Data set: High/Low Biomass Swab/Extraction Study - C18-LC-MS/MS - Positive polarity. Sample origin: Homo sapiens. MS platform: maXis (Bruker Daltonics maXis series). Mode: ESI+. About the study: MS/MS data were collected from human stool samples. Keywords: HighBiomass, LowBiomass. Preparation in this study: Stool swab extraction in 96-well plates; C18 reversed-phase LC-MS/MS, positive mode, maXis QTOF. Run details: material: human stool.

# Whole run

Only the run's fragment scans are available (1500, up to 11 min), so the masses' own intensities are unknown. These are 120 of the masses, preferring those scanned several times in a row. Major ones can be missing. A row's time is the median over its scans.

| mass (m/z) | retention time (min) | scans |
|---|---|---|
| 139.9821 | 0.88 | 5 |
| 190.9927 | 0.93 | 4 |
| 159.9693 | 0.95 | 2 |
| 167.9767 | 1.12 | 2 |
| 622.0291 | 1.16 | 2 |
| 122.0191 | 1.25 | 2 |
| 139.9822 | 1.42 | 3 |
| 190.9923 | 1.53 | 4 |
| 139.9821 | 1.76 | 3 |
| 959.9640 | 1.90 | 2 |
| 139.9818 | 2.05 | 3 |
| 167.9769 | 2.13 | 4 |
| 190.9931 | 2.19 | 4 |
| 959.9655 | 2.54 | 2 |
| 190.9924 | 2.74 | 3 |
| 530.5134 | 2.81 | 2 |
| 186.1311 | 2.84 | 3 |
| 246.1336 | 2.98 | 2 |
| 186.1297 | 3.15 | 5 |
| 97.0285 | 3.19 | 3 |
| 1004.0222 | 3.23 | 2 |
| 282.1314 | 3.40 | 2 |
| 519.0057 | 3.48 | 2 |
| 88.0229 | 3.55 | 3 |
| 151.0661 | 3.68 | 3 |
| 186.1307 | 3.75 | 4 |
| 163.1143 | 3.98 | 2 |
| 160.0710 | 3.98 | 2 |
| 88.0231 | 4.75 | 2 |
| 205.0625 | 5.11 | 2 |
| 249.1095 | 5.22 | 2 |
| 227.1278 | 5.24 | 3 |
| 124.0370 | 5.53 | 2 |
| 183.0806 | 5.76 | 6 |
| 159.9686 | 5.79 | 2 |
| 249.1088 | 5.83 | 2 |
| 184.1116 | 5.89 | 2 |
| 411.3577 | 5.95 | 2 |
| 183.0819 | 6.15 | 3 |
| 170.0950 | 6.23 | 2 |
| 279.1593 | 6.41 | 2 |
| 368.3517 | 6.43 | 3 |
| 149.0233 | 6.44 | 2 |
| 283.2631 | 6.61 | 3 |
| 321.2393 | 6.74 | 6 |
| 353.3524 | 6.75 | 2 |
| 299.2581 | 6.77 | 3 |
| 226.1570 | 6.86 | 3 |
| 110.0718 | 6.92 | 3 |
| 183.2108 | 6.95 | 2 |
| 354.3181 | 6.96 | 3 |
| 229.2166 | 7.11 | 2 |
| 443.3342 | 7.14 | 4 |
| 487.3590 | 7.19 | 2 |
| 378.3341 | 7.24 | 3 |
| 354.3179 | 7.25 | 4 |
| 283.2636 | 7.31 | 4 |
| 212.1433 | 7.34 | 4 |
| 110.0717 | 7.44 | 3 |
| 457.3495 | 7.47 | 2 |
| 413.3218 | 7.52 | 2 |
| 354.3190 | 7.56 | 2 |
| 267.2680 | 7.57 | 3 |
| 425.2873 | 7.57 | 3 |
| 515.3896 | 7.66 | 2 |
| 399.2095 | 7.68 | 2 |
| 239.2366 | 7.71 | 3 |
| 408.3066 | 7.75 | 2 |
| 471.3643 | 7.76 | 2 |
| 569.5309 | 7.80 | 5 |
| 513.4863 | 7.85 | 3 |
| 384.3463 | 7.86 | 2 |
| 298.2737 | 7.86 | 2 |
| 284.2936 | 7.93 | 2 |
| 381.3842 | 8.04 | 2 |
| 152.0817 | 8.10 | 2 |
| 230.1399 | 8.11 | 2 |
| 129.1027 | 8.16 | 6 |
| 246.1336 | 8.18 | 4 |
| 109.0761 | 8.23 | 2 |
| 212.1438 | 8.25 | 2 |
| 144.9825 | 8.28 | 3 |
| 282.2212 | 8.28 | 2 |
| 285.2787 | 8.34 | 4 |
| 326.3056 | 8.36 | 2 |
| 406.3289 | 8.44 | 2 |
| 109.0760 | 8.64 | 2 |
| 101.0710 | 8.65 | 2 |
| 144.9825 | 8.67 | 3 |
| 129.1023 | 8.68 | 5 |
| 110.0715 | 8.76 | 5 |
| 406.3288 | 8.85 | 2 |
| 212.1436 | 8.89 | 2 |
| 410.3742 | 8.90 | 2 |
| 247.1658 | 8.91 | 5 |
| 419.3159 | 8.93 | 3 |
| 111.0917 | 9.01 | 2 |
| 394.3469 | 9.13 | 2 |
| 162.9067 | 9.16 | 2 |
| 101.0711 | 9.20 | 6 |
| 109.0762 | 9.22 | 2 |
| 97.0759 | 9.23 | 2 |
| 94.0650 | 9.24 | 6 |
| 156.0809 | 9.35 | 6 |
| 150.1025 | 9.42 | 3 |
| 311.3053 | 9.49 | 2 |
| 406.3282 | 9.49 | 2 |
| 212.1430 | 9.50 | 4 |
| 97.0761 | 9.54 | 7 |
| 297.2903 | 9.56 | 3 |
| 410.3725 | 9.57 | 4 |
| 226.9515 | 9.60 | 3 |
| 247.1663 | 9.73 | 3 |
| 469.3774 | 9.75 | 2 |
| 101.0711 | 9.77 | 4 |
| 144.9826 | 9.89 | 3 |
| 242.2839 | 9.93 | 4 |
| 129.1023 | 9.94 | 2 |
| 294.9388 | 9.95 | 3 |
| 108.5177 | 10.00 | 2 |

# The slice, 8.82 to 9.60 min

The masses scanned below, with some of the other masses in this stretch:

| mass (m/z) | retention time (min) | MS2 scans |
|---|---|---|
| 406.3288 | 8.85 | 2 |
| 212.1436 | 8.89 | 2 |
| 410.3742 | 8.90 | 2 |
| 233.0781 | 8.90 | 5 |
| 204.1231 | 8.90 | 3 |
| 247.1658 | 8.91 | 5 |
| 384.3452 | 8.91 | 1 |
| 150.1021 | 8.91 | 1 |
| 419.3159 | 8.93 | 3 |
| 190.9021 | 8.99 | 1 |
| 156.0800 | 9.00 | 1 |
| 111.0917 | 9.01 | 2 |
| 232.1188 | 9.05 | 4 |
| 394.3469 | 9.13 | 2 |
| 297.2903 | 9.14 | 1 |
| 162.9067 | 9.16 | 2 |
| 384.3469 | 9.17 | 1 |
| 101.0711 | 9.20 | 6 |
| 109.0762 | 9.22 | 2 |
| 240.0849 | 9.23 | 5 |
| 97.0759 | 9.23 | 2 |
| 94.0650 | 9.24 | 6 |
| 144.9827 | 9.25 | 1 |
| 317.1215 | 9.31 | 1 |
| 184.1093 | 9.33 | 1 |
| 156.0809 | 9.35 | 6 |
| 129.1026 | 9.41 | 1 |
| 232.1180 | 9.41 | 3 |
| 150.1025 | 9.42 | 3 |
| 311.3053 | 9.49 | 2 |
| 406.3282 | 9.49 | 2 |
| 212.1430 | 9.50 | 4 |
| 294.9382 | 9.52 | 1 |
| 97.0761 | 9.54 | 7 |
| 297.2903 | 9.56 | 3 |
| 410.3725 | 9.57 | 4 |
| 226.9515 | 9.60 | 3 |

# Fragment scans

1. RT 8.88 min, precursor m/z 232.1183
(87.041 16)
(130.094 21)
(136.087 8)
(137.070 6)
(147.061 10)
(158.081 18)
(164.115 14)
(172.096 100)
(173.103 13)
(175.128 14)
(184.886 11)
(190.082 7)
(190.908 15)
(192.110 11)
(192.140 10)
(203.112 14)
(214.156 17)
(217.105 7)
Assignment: Tentative composition C10H18NO5+. This scan alone may not settle the call.

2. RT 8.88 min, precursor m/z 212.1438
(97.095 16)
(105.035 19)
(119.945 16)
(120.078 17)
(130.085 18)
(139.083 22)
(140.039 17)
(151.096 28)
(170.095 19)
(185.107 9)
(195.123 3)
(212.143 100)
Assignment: Tentative composition C15H18N+. This scan alone may not settle the call.

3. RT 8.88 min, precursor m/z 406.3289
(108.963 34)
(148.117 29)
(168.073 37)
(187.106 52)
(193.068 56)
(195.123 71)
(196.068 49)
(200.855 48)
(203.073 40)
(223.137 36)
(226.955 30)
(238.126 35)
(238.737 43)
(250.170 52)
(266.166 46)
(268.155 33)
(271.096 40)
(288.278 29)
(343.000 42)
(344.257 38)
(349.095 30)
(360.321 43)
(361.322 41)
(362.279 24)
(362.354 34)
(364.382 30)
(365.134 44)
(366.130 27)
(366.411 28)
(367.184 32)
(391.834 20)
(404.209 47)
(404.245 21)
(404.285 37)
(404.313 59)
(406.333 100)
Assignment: Tentative composition C23H45NNaO3+. Another ion of the same compound would help confirm this. Some main peaks are unassigned, so the spectrum may be mixed.

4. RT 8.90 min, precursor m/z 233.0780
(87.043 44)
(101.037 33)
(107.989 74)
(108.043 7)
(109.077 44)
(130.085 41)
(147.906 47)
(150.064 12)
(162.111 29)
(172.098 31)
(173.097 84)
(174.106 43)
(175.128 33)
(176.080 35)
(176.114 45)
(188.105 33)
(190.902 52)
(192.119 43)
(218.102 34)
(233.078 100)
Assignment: Precursor loses C5H8O4 to 101.037. Small ions: 87.043 C4H7O2+. Formula: undetermined. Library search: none.

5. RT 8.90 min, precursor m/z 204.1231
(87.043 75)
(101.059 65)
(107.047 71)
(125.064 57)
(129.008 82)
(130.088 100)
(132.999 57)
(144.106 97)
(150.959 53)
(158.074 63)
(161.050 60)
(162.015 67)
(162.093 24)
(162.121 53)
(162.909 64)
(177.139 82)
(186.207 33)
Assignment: Small ions: 130.088 C6H12NO2+, 87.043 C4H7O2+. Formula: undetermined. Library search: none.

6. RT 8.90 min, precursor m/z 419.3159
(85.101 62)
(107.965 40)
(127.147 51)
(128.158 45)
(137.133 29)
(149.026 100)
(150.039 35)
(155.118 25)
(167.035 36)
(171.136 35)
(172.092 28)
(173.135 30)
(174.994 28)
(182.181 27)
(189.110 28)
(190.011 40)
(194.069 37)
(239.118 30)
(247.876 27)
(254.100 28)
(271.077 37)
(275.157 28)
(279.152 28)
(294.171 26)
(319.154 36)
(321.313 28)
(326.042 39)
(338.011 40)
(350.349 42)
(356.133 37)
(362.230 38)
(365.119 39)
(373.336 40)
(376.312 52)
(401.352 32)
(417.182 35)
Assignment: Tentative composition C26H43O4+. Some main peaks are unassigned, so the spectrum may be mixed.

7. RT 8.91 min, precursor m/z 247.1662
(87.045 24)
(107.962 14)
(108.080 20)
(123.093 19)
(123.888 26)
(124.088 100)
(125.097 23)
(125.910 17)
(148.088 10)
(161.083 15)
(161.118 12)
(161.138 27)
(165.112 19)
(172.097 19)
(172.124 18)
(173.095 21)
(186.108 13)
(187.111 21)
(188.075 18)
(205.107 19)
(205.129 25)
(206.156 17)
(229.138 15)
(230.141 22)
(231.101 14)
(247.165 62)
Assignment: The ion at 124.088 would be the monomer if this is a proton-bound dimer. Precursor loses NH3 to 230.141. Formula candidates: C11H23N2O4+ 0.74. Assuming C11H23N2O4+: assigned product ions: 230.141 C11H20NO4+, 172.097 C8H14NO3+, 165.112 C7H17O4+, 161.118 C8H17O3+, 161.083 C7H13O4+, 125.097 C8H13O+, 123.093 C7H11N2+, 108.080 C7H10N+, 87.045 C4H7O2+. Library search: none.

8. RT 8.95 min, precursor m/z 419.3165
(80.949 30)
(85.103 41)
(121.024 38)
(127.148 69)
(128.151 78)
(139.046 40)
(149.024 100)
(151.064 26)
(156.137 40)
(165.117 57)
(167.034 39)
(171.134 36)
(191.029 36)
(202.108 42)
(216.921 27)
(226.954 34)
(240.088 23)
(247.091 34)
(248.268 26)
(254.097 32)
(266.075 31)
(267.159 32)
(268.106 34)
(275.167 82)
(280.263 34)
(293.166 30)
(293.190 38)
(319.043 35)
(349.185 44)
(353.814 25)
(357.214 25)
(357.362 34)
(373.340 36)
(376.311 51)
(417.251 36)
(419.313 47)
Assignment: Tentative composition C26H43O4+. Some main peaks are unassigned, so the spectrum may be mixed.

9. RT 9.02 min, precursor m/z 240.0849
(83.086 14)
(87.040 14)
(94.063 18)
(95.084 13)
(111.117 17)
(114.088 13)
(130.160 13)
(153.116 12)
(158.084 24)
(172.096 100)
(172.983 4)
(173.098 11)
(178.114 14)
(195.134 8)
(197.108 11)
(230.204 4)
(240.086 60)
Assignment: Small ions: 83.086 C6H11+. Formula: undetermined. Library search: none.

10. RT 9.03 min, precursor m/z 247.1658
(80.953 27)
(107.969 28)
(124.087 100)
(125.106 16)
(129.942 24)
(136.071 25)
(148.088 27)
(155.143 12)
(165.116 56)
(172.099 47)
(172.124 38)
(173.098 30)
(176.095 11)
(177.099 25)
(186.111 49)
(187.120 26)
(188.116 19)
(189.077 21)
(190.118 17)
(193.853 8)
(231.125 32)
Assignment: The ion at 124.087 would be the monomer if this is a proton-bound dimer. Formula candidates: C11H23N2O4+ 0.17. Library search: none.

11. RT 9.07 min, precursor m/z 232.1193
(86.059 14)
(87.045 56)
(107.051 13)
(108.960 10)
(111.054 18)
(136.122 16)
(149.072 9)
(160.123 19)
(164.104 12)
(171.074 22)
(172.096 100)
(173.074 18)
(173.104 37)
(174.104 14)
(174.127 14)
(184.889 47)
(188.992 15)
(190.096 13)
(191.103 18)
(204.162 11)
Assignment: Tentative composition C10H18NO5+. This scan alone may not settle the call.

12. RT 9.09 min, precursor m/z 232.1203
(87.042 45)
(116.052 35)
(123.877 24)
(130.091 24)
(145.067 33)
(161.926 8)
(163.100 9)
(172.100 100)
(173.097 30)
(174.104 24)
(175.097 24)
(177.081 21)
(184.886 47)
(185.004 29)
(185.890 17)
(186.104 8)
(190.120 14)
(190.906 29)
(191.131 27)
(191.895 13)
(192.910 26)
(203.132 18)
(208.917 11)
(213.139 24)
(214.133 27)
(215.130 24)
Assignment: Tentative composition C10H18NO5+. This scan alone may not settle the call. Some main peaks are unassigned, so the spectrum may be mixed.

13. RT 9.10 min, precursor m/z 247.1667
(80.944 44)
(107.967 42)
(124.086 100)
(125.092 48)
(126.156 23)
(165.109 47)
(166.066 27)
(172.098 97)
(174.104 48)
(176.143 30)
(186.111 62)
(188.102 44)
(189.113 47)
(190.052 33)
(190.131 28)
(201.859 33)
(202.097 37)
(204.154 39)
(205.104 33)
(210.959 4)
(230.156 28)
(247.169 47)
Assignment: Tentative composition C12H19N6+. This spectrum alone may not be enough to confirm it. Some main peaks are unassigned, so the spectrum may be mixed.

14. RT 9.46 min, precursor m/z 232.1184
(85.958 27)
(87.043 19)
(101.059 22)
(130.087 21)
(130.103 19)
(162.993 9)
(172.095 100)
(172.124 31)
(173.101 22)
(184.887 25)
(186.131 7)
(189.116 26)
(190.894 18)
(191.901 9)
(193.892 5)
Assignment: Tentative composition C10H18NO5+. Another ion of the same compound would help confirm this. Some main peaks are unassigned, so the spectrum may be mixed.

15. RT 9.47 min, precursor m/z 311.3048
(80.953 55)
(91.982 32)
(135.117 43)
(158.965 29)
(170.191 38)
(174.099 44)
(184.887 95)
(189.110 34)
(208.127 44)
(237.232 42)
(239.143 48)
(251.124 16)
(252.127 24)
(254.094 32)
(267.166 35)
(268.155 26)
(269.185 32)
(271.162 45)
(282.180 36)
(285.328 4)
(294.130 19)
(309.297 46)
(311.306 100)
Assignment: Small ions: 170.191 C11H24N+. Formula: undetermined. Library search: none.

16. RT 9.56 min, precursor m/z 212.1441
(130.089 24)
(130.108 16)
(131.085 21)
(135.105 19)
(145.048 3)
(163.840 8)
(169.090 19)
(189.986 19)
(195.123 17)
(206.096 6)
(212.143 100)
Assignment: Tentative composition C15H18N+. This scan alone may not settle the call.

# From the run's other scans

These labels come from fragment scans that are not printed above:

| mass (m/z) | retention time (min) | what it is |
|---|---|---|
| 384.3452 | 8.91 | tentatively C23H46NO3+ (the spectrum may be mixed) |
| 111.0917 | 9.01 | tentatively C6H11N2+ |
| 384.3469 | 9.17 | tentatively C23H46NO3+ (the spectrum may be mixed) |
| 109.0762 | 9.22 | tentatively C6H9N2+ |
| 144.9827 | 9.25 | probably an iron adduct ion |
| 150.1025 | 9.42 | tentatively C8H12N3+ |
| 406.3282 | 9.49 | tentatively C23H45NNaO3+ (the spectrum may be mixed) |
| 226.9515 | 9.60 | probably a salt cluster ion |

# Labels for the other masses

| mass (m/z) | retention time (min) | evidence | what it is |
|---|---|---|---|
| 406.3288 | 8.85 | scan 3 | tentatively C23H45NNaO3+ (the spectrum may be mixed) |
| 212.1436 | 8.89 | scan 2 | tentatively C15H18N+ |
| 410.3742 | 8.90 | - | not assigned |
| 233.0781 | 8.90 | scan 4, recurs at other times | not assigned (perhaps background, or a peak's tail) |
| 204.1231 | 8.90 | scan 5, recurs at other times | not assigned (perhaps background, or a peak's tail) |
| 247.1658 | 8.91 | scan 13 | tentatively C12H19N6+ (the spectrum may be mixed) |
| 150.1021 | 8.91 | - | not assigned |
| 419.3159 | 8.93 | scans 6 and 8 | tentatively C26H43O4+ (the spectrum may be mixed) |
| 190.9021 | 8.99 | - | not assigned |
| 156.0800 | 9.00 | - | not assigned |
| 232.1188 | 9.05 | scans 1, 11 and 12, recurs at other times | tentatively C10H18NO5+ (perhaps background, or a peak's tail) |
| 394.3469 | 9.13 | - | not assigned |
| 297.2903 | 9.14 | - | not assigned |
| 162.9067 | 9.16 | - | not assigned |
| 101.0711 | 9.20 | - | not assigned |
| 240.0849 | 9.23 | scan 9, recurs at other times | not assigned (perhaps background, or a peak's tail) |
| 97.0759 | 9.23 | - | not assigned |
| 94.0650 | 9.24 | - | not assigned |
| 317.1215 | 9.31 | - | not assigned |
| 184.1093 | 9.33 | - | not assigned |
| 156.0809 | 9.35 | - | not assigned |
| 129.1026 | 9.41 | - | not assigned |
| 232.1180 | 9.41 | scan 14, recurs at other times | tentatively C10H18NO5+ (the spectrum may be mixed) (perhaps background, or a peak's tail) |
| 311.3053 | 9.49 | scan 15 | not assigned |
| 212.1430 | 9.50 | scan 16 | tentatively C15H18N+ |
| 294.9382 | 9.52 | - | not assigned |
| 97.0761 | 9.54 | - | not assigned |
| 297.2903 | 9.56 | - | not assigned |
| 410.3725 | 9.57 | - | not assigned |